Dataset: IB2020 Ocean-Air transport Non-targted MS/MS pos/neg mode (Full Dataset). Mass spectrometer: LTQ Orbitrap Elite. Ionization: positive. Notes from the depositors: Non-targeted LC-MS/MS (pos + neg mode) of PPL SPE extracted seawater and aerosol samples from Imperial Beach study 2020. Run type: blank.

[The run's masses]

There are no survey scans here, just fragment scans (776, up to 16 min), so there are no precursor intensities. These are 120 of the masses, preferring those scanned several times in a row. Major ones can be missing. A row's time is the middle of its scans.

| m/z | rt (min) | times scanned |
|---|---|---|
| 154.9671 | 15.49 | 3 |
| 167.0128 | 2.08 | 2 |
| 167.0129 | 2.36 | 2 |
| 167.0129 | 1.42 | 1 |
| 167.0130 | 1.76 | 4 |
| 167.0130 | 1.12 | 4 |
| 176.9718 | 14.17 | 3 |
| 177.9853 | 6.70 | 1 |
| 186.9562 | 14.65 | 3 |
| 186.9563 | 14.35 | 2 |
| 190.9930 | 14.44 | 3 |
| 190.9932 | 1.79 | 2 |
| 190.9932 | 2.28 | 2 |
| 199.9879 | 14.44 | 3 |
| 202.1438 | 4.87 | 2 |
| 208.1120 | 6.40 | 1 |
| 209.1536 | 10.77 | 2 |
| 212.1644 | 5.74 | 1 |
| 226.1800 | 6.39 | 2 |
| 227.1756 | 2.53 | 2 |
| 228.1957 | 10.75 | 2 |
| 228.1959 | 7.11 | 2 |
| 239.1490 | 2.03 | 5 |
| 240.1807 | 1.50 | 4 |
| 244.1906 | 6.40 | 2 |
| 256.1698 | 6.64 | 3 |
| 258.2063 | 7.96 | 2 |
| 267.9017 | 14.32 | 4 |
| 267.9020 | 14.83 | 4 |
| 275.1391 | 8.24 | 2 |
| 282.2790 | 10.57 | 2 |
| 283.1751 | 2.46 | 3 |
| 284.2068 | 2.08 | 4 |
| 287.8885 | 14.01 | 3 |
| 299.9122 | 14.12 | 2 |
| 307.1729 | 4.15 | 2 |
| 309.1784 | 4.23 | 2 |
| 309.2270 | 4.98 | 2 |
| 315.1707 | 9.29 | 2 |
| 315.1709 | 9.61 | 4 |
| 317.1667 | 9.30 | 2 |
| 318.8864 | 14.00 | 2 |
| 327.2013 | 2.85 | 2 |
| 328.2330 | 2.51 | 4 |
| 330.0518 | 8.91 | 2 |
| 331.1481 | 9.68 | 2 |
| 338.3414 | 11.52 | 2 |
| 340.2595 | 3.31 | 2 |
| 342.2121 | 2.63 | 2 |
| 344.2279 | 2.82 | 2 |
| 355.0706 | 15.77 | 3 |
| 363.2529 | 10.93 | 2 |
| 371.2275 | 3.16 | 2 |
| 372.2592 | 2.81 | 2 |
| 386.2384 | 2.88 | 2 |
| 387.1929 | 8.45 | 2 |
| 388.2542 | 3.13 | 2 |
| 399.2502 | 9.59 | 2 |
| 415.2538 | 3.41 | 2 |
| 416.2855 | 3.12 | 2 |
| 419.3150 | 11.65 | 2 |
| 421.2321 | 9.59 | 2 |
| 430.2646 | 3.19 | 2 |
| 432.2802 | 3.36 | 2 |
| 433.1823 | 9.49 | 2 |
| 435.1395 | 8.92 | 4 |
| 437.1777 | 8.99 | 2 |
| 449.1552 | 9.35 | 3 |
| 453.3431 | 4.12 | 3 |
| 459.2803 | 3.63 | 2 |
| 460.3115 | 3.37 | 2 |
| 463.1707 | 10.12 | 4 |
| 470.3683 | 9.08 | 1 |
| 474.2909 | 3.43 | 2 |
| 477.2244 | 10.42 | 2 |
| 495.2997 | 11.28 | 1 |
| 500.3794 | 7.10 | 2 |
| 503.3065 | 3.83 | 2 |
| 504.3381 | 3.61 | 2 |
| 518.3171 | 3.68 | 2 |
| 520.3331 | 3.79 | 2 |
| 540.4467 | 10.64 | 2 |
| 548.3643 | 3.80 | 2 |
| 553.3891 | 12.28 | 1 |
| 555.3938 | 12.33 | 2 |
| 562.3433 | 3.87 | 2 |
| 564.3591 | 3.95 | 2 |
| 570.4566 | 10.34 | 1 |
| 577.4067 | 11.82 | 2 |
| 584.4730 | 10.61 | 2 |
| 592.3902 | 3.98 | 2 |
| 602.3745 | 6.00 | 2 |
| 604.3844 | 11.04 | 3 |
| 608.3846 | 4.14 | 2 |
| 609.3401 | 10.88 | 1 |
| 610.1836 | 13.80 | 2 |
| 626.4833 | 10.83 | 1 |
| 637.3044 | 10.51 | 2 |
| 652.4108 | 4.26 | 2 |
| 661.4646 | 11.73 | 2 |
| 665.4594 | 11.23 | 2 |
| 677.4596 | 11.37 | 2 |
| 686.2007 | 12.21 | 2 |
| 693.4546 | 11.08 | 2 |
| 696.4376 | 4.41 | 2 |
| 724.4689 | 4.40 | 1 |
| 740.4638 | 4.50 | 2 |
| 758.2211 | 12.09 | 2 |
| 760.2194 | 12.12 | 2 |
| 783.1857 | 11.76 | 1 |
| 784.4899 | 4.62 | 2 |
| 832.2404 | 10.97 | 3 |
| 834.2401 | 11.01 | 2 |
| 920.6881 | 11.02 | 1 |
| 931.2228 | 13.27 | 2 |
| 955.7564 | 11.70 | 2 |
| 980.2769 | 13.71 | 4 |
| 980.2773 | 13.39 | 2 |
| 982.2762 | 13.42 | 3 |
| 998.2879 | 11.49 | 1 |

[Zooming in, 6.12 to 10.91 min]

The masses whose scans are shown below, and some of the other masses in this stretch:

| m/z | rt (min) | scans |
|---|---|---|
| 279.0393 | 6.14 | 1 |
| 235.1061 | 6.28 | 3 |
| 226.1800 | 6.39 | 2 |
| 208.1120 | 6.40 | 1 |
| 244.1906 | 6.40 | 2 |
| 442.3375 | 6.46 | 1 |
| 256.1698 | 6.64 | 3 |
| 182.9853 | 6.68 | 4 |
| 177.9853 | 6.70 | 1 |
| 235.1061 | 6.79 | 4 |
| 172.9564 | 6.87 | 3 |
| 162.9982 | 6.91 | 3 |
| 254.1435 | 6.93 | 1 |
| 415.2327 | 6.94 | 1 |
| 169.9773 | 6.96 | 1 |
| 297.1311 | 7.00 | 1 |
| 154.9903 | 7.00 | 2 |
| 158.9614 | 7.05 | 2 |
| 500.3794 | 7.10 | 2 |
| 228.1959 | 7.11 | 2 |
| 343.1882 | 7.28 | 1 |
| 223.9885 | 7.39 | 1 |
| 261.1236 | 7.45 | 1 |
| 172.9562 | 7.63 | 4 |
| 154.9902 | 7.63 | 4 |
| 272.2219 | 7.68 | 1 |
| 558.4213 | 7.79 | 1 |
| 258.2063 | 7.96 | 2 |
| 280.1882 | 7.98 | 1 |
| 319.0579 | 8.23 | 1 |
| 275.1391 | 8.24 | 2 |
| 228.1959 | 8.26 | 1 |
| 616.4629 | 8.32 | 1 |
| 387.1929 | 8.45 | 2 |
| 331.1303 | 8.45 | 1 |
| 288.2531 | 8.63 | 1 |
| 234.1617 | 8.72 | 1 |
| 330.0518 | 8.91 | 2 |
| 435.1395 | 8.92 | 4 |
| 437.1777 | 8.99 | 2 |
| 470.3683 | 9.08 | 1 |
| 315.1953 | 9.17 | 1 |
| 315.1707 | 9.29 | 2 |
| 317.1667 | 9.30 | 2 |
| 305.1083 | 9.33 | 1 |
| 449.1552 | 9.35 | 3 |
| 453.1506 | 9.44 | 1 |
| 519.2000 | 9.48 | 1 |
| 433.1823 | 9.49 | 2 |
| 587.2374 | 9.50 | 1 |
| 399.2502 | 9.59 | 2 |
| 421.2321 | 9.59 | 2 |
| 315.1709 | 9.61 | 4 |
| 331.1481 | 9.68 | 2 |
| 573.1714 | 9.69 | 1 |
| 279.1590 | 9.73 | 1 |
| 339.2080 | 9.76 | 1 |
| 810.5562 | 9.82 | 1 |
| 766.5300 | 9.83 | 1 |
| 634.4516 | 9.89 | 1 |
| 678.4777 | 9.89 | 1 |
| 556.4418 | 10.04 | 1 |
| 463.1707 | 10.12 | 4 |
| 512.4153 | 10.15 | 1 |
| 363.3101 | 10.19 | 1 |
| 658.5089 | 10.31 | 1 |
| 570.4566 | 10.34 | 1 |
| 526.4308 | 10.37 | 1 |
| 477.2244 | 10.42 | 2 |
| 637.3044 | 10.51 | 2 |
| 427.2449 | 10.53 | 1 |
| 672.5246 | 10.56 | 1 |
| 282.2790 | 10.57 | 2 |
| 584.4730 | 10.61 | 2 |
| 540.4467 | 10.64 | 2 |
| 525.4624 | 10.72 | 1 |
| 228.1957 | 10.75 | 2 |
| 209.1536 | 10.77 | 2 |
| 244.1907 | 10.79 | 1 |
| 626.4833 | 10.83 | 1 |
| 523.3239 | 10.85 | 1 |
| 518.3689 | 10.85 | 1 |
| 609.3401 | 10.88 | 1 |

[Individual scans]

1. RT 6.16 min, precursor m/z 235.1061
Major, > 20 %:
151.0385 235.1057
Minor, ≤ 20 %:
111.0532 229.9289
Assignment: Ion C12H15N2O3+, likely [M+H]+ of C12H14N2O3; structure open. This scan alone may not settle the call.
Assigned peaks:
- 151.0385 C8H7O3+ (C4H8N2 lost)
- 235.1057 C12H15N2O3+ precursor

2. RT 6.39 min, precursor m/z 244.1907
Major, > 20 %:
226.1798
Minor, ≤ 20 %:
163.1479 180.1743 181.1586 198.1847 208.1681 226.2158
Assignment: Ion C13H26NO3+, likely [M+H]+ of C13H25NO3; structure open.
Ranked candidates for C13H25NO3 [M+H]+:
- 13-amino-13-oxotridecanoic acid, NC(=O)CCCCCCCCCCCC(=O)O (in silico), p=0.08
- N-Undecanoylglycine, CCCCCCCCCCC(=O)NCC(=O)O, p=0.05
- NCCCC(=O)CCCCCCCCC(=O)O (in silico), p=0.04
- other, p=0.83
Assigned peaks:
- 163.1479 C12H19+
- 180.1743 C12H22N+ (CH2O2 + H2O lost)
- 181.1586 C12H21O+ (CH5NO2 lost)
- 198.1847 C12H24NO+ (CH2O2 lost)
- 208.1681 C13H22NO+ (2 H2O lost)
- 226.1798 C13H24NO2+ (H2O lost)

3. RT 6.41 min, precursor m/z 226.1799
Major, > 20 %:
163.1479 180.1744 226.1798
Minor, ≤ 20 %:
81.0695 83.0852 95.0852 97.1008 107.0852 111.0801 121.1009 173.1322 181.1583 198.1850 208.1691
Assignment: Comes out with scan 2, and the two masses fit one molecule, C13H25NO3, as [M+H]+ there and [M+H-H2O]+ here. The ion is then C13H24NO2+.
Assigned peaks:
- 81.0695 C6H9+ (C7H15NO2 lost)
- 83.0852 C6H11+ (C7H13NO2 lost)
- 95.0852 C7H11+ (C6H13NO2 lost)
- 97.1008 C7H13+ (C6H11NO2 lost)
- 107.0852 C8H11+ (C5H13NO2 lost)
- 111.0801 C7H11O+ (C6H13NO lost)
- 121.1009 C9H13+ (C4H11NO2 lost)
- 163.1479 C12H19+ (CH5NO2 lost)
- 173.1322 C13H17+ (2 H2O + NH3 lost)
- 180.1744 C12H22N+ (CH2O2 lost)
- 181.1583 C12H21O+ (CH3NO lost)
- 198.1850 C12H24NO+ (CO lost)
- 208.1691 C13H22NO+ (H2O lost)
- 226.1798 C13H24NO2+ precursor

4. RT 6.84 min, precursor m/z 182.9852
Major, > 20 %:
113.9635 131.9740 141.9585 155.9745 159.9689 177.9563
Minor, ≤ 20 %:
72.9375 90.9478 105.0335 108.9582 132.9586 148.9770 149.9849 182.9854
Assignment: Likely inorganic or metal-containing ion.

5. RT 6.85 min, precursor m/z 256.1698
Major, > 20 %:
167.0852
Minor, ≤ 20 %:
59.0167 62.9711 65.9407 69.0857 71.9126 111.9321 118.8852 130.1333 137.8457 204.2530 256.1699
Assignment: Best ion formula, uncertain: C17H22NO+.
Assigned peaks:
- 167.0852 C13H11+ (C4H11NO lost)
- 256.1699 C17H22NO+ precursor

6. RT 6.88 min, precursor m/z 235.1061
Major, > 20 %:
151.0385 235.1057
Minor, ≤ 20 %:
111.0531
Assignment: Best ion formula, uncertain: C12H15N2O3+. This scan alone may not settle the call.
Assigned peaks:
- 151.0385 C8H7O3+ (C4H8N2 lost)
- 235.1057 C12H15N2O3+ precursor

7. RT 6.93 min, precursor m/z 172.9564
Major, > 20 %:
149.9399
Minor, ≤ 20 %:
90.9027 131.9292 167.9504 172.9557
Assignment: Likely inorganic or metal-containing ion.

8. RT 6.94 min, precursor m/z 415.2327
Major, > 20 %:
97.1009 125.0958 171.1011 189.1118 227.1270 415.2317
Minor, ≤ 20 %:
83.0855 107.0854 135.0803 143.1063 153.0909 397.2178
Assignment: The ion is C21H35O8+.
Assigned peaks:
- 83.0855 C6H11+
- 97.1009 C7H13+
- 107.0854 C8H11+
- 125.0958 C8H13O+
- 135.0803 C9H11O+
- 143.1063 C8H15O2+
- 153.0909 C9H13O2+
- 171.1011 C9H15O3+
- 189.1118 C9H17O4+
- 227.1270 C12H19O4+ (C9H16O4 lost)
- 415.2317 C21H35O8+ precursor

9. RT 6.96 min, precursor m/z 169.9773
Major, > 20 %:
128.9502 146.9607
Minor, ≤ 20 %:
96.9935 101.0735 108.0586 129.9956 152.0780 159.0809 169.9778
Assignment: Likely inorganic or metal-containing ion. This scan alone may not settle the call.

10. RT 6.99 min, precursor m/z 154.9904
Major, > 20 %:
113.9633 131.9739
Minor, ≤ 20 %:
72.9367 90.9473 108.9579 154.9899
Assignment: Likely inorganic or metal-containing ion.

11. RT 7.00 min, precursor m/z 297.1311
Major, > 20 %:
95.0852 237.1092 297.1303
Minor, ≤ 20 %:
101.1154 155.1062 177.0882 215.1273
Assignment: Ion C13H22NaO6+, likely [M+Na]+ of C13H22O6; structure open. Likely class: Carboxylic acids and derivatives.
Ranked candidates for C13H22O6 [M+Na]+:
- 4,7-diacetyloxyheptyl acetate, CC(=O)OCCCC(CCCOC(C)=O)OC(C)=O, p=0.04
- 2,2-bis(acetyloxymethyl)pentyl acetate, CCCC(COC(C)=O)(COC(C)=O)COC(C)=O, p=0.04
- (3,5-diacetyloxy-2,4-dimethylpentyl) acetate, CC(=O)OCC(C)C(OC(C)=O)C(C)COC(C)=O, p=0.04
- CCCCC(OC(C)=O)C(COC(C)=O)OC(C)=O (in silico), p=0.03
- other, p=0.85
Assigned peaks:
- 95.0852 C7H11+
- 155.1062 C9H15O2+ (C4H7NaO4 lost)
- 177.0882 C9H14NaO2+ (C4H8O4 lost)
- 215.1273 C11H19O4+ (C2H3NaO2 lost)
- 237.1092 C11H18NaO4+ (C2H4O2 lost)
- 297.1303 C13H22NaO6+ precursor

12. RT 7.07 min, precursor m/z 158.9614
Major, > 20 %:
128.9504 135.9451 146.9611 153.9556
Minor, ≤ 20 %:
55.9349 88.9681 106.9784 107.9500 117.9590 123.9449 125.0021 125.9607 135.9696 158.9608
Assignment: Likely salt cluster ion.

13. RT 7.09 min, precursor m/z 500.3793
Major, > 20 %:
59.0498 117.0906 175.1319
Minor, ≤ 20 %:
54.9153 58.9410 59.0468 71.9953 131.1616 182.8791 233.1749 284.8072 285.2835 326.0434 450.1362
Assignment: [M+NH4]+ of C24H50O9; a weak lead is PPG (8), CC(O)COC(C)COC(C)COC(C)COC(C)COC(C)COC(C)COC(C)CO or something close to it. This scan alone may not settle the call.
Ranked candidates for C24H50O9 [M+NH4]+:
- PPG (8), CC(O)COC(C)COC(C)COC(C)COC(C)COC(C)COC(C)COC(C)CO, p=0.17
- CC(O)COC(C)COC(C)COC(C)COCC(C)OCC(C)OCC(C)OCC(C)O, p=0.03
- other, p=0.80
Assigned peaks:
- 59.0498 C3H7O+
- 117.0906 C6H13O2+
- 175.1319 C9H19O3+
- 233.1749 C12H25O4+

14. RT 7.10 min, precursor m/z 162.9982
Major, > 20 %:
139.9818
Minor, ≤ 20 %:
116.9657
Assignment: Likely inorganic or metal-containing ion. This scan alone may not settle the call.

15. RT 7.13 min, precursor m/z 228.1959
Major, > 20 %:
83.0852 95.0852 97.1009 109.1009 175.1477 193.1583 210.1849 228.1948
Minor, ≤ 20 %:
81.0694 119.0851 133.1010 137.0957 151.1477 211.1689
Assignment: The ion is C13H26NO2+.
Assigned peaks:
- 81.0694 C6H9+ (C7H17NO2 lost)
- 83.0852 C6H11+ (C7H15NO2 lost)
- 95.0852 C7H11+ (C6H15NO2 lost)
- 97.1009 C7H13+ (C6H13NO2 lost)
- 109.1009 C8H13+ (C5H13NO2 lost)
- 119.0851 C9H11+
- 133.1010 C10H13+
- 151.1477 C11H19+ (C2H7NO2 lost)
- 175.1477 C13H19+ (2 H2O + NH3 lost)
- 193.1583 C13H21O+ (H2O + NH3 lost)
- 210.1849 C13H24NO+ (H2O lost)
- 211.1689 C13H23O2+ (NH3 lost)
- 228.1948 C13H26NO2+ precursor

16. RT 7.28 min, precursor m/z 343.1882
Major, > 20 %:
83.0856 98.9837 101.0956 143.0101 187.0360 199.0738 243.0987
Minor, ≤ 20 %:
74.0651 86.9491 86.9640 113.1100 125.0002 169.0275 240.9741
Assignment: [M+H]+ of C14H31O7P; best candidate, uncertain: bis(2-butoxyethyl) 2-hydroxyethyl phosphate, CCCCOCCOP(=O)(OCCO)OCCOCCCC. Likely class: Organic phosphoric acids and derivatives.
Ranked candidates for C14H31O7P [M+H]+:
- bis(2-butoxyethyl) 2-hydroxyethyl phosphate, CCCCOCCOP(=O)(OCCO)OCCOCCCC, p=0.61
- CCCCOCCOCCOP(=O)(O)OCCOCCCC (in silico), p=0.05
- other, p=0.34
Assigned peaks:
- 83.0856 C6H11+
- 98.9837 H4O4P+
- 101.0956 C6H13O+
- 125.0002 C2H6O4P+
- 143.0101 C2H8O5P+
- 187.0360 C4H12O6P+ (C10H20O lost)
- 199.0738 C6H16O5P+ (C8H16O2 lost)
- 243.0987 C8H20O6P+ (C6H12O lost)

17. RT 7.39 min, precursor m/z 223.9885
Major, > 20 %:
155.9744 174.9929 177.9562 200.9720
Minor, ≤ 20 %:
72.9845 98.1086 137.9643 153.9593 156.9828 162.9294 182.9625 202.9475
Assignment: Likely inorganic or metal-containing ion.

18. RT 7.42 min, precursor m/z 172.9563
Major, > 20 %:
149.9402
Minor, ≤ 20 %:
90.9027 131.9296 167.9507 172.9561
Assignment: Likely inorganic or metal-containing ion.

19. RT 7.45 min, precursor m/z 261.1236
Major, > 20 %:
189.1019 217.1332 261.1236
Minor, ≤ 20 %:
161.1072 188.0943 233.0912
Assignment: Ion C14H17N2O3+, likely [M+H]+ of C14H16N2O3; structure open. Likely class: Azoles.
Assigned peaks:
- 161.1072 C10H13N2+ (C4H4O3 lost)
- 189.1019 C11H13N2O+ (C3H4O2 lost)
- 217.1332 C13H17N2O+ (CO2 lost)
- 233.0912 C12H13N2O3+ (C2H4 lost)
- 261.1236 C14H17N2O3+ precursor

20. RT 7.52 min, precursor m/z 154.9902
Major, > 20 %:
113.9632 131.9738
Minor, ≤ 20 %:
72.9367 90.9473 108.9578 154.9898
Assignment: Likely inorganic or metal-containing ion.

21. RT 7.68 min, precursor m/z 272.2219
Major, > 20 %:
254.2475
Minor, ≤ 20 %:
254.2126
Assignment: Best ion formula, uncertain: C15H30NO3+. Much of the strong signal is not assigned to this ion.

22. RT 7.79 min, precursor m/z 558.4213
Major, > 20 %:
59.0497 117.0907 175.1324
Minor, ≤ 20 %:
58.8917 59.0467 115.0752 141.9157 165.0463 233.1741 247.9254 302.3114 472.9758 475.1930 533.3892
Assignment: [M+NH4]+ of C27H56O10: PPG (9), CC(O)COC(C)COC(C)COC(C)COC(C)COC(C)COC(C)COC(C)COC(C)CO. This scan alone may not settle the call.
Ranked candidates for C27H56O10 [M+NH4]+:
- PPG (9), CC(O)COC(C)COC(C)COC(C)COC(C)COC(C)COC(C)COC(C)COC(C)CO, p=0.91
- other, p=0.09
Assigned peaks:
- 59.0497 C3H7O+
- 115.0752 C6H11O2+
- 117.0907 C6H13O2+
- 175.1324 C9H19O3+
- 233.1741 C12H25O4+

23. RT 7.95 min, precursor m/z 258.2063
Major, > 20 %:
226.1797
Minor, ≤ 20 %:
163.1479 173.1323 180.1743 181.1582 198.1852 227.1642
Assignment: Ion C14H28NO3+, likely [M+H]+ of C14H27NO3; structure open.
Ranked candidates for C14H27NO3 [M+H]+:
- COC(=O)CCCCCCCCCCCC(N)=O (in silico), p=0.09
- 14-amino-14-oxotetradecanoic acid, NC(=O)CCCCCCCCCCCCC(=O)O (in silico), p=0.03
- other, p=0.88
Assigned peaks:
- 163.1479 C12H19+
- 173.1323 C13H17+
- 180.1743 C12H22N+ (C2H6O3 lost)
- 181.1582 C12H21O+ (C2H7NO2 lost)
- 198.1852 C12H24NO+ (C2H4O2 lost)
- 226.1797 C13H24NO2+ (CH4O lost)
- 227.1642 C13H23O3+ (CH5N lost)

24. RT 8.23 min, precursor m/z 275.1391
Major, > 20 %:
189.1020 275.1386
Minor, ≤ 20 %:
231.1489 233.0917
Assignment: The ion is C15H19N2O3+.
Assigned peaks:
- 189.1020 C11H13N2O+ (C4H6O2 lost)
- 231.1489 C14H19N2O+ (CO2 lost)
- 233.0917 C12H13N2O3+ (C3H6 lost)
- 275.1386 C15H19N2O3+ precursor

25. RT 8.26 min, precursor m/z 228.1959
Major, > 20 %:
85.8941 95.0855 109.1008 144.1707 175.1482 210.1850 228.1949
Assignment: Ion C13H26NO2+, likely [M+H]+ of C13H25NO2; structure open.
Ranked candidates for C13H25NO2 [M+H]+:
- 13-aminotridec-8-enoic acid, NCCCCC=CCCCCCCC(=O)O, p=0.12
- other, p=0.88
Assigned peaks:
- 95.0855 C7H11+ (C6H15NO2 lost)
- 109.1008 C8H13+ (C5H13NO2 lost)
- 175.1482 C13H19+ (2 H2O + NH3 lost)
- 210.1850 C13H24NO+ (H2O lost)
- 228.1949 C13H26NO2+ precursor

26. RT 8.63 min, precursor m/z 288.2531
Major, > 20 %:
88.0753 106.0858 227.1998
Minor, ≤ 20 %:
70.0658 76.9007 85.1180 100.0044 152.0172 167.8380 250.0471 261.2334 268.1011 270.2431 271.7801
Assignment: Neutral formula C16H33NO3 ([M+H]+); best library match Lauryl diethanolamide, SMILES C(CC)CCCCCCCCC(=O)N(CCO)CCO. Chain, branch and double-bond positions are not determined.
Assigned peaks:
- 70.0658 C4H8N+
- 88.0753 C4H10NO+
- 106.0858 C4H12NO2+ (C12H22O lost)
- 227.1998 C14H27O2+ (C2H7NO lost)
- 270.2431 C16H32NO2+ (H2O lost)

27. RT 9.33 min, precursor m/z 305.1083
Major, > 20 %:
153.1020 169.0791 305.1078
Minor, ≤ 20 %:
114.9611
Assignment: [M+H]+ of C12H21N2O3PS: diazinon, CCOP(=S)(OCC)Oc1cc(C)nc(C(C)C)n1.
Ranked candidates for C12H21N2O3PS [M+H]+:
- diazinon, CCOP(=S)(OCC)Oc1cc(C)nc(C(C)C)n1, p=0.93
- other, p=0.07
Assigned peaks:
- 114.9611 H4O3PS+ (C12H18N2 lost)
- 169.0791 C8H13N2S+ (C4H9O3P lost)
- 305.1078 C12H22N2O3PS+ precursor

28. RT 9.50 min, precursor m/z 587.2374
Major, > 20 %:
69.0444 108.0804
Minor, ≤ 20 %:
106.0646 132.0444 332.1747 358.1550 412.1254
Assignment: No confident formula. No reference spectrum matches.

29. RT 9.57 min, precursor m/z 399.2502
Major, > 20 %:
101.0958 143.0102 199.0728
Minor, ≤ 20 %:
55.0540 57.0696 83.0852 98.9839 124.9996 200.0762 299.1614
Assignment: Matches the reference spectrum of Tri(butoxyethyl)phosphate. Formula C18H39O7P, ion [M+H]+, structure CCCCOCCOP(=O)(OCCOCCCC)OCCOCCCC.
Assigned peaks:
- 57.0696 C4H9+
- 83.0852 C6H11+
- 98.9839 H4O4P+
- 101.0958 C6H13O+
- 124.9996 C2H6O4P+
- 143.0102 C2H8O5P+
- 199.0728 C6H16O5P+
- 299.1614 C12H28O6P+ (C6H12O lost)

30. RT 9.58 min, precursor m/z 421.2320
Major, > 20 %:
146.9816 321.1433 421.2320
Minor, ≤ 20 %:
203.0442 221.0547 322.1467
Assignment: Appears at about the same time as scan 29, and together they fit one molecule, C18H39O7P, as [M+H]+ there and [M+Na]+ here. That would make the ion C18H39NaO7P+.
Ranked candidates for C18H39O7P [M+Na]+:
- Tri(butoxyethyl)phosphate, CCCCOCCOP(=O)(OCCOCCCC)OCCOCCCC, p=0.17
- other, p=0.83
Assigned peaks:
- 146.9816 C2H5NaO4P+
- 203.0442 C6H13NaO4P+
- 221.0547 C6H15NaO5P+
- 321.1433 C12H27NaO6P+ (C6H12O lost)
- 421.2320 C18H39NaO7P+ precursor

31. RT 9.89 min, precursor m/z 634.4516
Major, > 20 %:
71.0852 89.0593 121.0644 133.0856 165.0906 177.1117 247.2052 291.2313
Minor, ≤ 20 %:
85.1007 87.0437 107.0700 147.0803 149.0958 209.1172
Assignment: [M+NH4]+ of Nonoxynol-9 (C33H60O10); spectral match. CCCCCCCCCc1ccc(OCCOCCOCCOCCOCCOCCOCCOCCOCCO)cc1 Regioisomers cannot be ruled out by MS2.
Assigned peaks:
- 71.0852 C5H11+ from *CCCCC
- 85.1007 C6H13+ from *CCCCCC
- 87.0437 C4H7O2+
- 89.0593 C4H9O2+ from *CCOCCO
- 107.0700 C4H11O3+ from *OCCOCCO
- 121.0644 C8H9O+
- 133.0856 C6H13O3+ from *CCOCCOCCO
- 147.0803 C10H11O+
- 149.0958 C10H13O+
- 165.0906 C10H13O2+
- 177.1117 C8H17O4+ from *CCOCCOCCOCCO
- 209.1172 C12H17O3+
- 247.2052 C17H27O+ from *CCOc1ccc(CCCCCCCCC)cc1
- 291.2313 C19H31O2+ from *CCOCCOc1ccc(CCCCCCCCC)cc1

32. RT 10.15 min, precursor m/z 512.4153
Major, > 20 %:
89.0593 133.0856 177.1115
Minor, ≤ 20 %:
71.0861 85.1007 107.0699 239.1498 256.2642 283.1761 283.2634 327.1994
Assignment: Ion C26H58NO8+, likely [M+NH4]+ of C26H54O8; structure open. Likely class: Organooxygen compounds.
Assigned peaks:
- 71.0861 C5H11+
- 85.1007 C6H13+
- 89.0593 C4H9O2+
- 107.0699 C4H11O3+
- 133.0856 C6H13O3+
- 177.1115 C8H17O4+
- 239.1498 C10H23O6+
- 256.2642 C16H34NO+
- 283.1761 C12H27O7+
- 327.1994 C14H31O8+ (C12H27N lost)

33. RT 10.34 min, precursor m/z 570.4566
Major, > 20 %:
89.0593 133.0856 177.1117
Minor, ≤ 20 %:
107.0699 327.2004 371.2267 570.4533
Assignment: Ion C29H64NO9+, likely [M+NH4]+ of C29H60O9; structure open.
Ranked candidates for C29H60O9 [M+NH4]+:
- CCCCCCCCCCCC(C)OCCOCCOCCOCCOCCOCCOCCOCCO, p=0.26
- CCCCCCCCCCCCCOCCOCCOCCOCCOCCOCCOCCOCCO, p=0.14
- CCCCCCCCCCC(CC)OCCOCCOCCOCCOCCOCCOCCOCCO (in silico), p=0.04
- CCCCCCC(CCCCCC)OCCOCCOCCOCCOCCOCCOCCOCCO (in silico), p=0.03
- other, p=0.53
Assigned peaks:
- 89.0593 C4H9O2+
- 107.0699 C4H11O3+
- 133.0856 C6H13O3+
- 177.1117 C8H17O4+
- 327.2004 C14H31O8+
- 371.2267 C16H35O9+ (C13H29N lost)
- 570.4533 C29H64NO9+ precursor

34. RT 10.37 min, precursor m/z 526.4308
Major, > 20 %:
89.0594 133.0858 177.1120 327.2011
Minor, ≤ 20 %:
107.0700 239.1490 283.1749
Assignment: Ion C27H60NO8+, likely [M+NH4]+ of C27H56O8; structure open.
Ranked candidates for C27H56O8 [M+NH4]+:
- CCCCCCCCCCCCCOCCOCCOCCOCCOCCOCCOCCO, p=0.19
- CCCCCCCCCCCC(C)OCCOCCOCCOCCOCCOCCOCCO (in silico), p=0.10
- other, p=0.71
Assigned peaks:
- 107.0700 C4H11O3+
- 239.1490 C10H23O6+
- 283.1749 C12H27O7+
- 327.2011 C14H31O8+ (C13H29N lost)

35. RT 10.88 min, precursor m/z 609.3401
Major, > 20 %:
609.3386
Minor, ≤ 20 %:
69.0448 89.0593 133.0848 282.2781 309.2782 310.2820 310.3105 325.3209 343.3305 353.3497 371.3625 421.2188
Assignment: The ion is C34H50NaO8+. This ion alone may not settle the call.

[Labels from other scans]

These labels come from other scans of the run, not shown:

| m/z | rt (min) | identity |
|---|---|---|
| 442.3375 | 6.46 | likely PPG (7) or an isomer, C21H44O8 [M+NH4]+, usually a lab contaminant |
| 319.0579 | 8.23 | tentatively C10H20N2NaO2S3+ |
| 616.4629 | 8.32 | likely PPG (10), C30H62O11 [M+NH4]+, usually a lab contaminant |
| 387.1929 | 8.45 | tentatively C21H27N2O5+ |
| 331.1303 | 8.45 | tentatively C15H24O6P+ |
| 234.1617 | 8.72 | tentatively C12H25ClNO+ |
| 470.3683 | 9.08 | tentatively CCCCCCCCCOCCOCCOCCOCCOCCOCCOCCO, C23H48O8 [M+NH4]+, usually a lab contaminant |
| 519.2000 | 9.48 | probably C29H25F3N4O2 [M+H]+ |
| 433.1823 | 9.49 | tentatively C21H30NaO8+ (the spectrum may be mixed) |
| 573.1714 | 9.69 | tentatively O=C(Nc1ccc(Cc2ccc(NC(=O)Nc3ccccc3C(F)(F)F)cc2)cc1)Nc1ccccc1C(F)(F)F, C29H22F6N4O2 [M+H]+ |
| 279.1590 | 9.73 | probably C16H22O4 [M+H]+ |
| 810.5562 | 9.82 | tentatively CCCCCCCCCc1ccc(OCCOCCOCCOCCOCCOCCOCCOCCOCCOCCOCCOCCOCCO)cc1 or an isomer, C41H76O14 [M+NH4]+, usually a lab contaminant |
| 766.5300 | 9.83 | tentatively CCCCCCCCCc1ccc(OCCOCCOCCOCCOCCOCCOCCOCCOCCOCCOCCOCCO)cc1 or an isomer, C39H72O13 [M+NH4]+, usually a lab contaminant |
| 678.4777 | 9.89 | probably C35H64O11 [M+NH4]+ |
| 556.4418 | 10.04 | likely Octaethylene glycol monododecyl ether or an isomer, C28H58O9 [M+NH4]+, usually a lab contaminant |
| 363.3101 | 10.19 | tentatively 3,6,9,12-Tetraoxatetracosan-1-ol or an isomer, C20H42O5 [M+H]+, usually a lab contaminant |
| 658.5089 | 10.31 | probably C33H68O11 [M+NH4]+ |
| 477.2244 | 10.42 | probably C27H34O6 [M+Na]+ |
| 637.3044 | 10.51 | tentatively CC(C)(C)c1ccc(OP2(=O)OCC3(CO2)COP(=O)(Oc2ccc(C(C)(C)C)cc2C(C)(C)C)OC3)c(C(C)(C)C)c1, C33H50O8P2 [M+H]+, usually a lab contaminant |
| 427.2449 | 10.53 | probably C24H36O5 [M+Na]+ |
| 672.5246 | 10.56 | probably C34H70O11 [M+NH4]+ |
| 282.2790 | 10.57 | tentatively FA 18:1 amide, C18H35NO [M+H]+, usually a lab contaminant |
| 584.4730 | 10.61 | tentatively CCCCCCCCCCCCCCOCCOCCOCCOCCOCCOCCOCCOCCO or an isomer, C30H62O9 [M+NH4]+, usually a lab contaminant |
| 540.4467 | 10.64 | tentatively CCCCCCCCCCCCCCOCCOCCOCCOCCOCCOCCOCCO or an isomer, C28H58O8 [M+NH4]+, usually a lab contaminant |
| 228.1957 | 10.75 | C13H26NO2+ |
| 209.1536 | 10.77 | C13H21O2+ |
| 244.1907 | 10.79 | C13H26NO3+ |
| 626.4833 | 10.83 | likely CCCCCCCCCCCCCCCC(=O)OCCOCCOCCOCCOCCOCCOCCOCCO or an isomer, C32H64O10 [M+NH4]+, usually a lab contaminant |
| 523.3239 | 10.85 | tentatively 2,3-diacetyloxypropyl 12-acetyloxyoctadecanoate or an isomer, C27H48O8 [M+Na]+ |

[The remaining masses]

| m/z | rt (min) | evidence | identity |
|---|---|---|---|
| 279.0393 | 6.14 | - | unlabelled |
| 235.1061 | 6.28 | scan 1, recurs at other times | probably C12H14N2O3 [M+H]+ (perhaps background, or a peak's tail) |
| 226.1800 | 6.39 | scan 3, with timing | probably [M+H-H2O]+ of the molecule that gives 244.1906 (C13H25NO3) |
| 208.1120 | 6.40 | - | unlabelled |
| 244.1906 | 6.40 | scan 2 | probably C13H25NO3 [M+H]+ |
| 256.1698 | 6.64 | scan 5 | tentatively C17H22NO+ |
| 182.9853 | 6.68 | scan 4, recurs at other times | probably an inorganic or metal-containing ion (perhaps background, or a peak's tail) |
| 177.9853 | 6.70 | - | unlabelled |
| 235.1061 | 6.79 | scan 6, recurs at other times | tentatively C12H15N2O3+ (perhaps background, or a peak's tail) |
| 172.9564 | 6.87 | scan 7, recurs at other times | probably an inorganic or metal-containing ion (perhaps background, or a peak's tail) |
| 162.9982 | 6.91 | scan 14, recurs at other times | probably an inorganic or metal-containing ion (perhaps background, or a peak's tail) |
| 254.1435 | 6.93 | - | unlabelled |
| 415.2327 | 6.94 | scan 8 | C21H35O8+ |
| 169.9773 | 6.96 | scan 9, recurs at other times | probably an inorganic or metal-containing ion (perhaps background, or a peak's tail) |
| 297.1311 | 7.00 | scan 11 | probably C13H22O6 [M+Na]+ |
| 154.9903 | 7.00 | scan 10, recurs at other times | probably an inorganic or metal-containing ion (perhaps background, or a peak's tail) |
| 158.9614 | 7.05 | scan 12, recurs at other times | probably a salt cluster ion (perhaps background, or a peak's tail) |
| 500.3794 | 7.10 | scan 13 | tentatively PPG (8) or an isomer, C24H50O9 [M+NH4]+, usually a lab contaminant |
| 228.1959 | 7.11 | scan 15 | C13H26NO2+ |
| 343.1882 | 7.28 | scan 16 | tentatively bis(2-butoxyethyl) 2-hydroxyethyl phosphate, C14H31O7P [M+H]+, usually a lab contaminant |
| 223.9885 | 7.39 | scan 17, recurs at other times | probably an inorganic or metal-containing ion (perhaps background, or a peak's tail) |
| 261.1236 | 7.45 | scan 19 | probably C14H16N2O3 [M+H]+ |
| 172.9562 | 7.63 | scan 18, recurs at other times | probably an inorganic or metal-containing ion (perhaps background, or a peak's tail) |
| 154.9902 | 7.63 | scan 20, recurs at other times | probably an inorganic or metal-containing ion (perhaps background, or a peak's tail) |
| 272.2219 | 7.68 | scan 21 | tentatively C15H30NO3+ (the spectrum may be mixed) |
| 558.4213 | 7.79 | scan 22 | likely PPG (9), C27H56O10 [M+NH4]+, usually a lab contaminant |
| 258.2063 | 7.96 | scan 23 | probably C14H27NO3 [M+H]+ |
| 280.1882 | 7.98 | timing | probably [M+Na]+ of the molecule that gives 258.2063 (C14H27NO3) |
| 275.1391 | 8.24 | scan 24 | C15H19N2O3+ |
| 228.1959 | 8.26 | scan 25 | probably C13H25NO2 [M+H]+ |
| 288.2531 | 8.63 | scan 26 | putatively Lauryl diethanolamide or an isomer, C16H33NO3 [M+H]+, usually a lab contaminant |
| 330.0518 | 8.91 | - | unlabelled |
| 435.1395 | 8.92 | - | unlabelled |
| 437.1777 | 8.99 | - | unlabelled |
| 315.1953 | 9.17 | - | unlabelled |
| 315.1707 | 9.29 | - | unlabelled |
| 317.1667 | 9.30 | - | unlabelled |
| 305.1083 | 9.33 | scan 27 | diazinon, C12H21N2O3PS [M+H]+ |
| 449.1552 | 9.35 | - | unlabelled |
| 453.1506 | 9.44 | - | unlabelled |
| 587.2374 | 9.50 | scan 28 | unlabelled |
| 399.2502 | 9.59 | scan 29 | putatively Tri(butoxyethyl)phosphate, C18H39O7P [M+H]+, usually a lab contaminant |
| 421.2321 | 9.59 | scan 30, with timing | probably [M+Na]+ of the molecule that gives 399.2502 (putatively Tri(butoxyethyl)phosphate), usually a lab contaminant |
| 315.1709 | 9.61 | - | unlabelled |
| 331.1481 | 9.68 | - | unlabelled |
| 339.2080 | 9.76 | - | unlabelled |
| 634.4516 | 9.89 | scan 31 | putatively Nonoxynol-9, C33H60O10 [M+NH4]+, usually a lab contaminant |
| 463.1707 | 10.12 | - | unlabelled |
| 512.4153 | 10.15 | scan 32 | probably C26H54O8 [M+NH4]+ |
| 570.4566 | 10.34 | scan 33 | probably C29H60O9 [M+NH4]+ |
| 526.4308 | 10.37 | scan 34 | probably C27H56O8 [M+NH4]+ |
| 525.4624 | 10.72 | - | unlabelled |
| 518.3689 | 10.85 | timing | probably [M+NH4]+ of the molecule that gives 523.3239 (C27H48O8) |
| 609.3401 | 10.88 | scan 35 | probably C34H50NaO8+ |

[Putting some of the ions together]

- At 6.40 min, 2 masses probably come from one molecule, C13H25NO3: 244.1906 [M+H]+ and 226.1800 [M+H-H2O]+.
- At 7.96 min, 2 masses probably come from one molecule, C14H27NO3: 258.2063 [M+H]+ and 280.1882 [M+Na]+.
- At 9.59 min, 2 masses probably come from one molecule, putatively Tri(butoxyethyl)phosphate (C18H39O7P), usually a lab contaminant: 399.2502 [M+H]+ and 421.2321 [M+Na]+.
- At 10.85 min, 2 masses probably come from one molecule, tentatively 2,3-diacetyloxypropyl 12-acetyloxyoctadecanoate or an isomer (C27H48O8): 523.3239 [M+Na]+ and 518.3689 [M+NH4]+.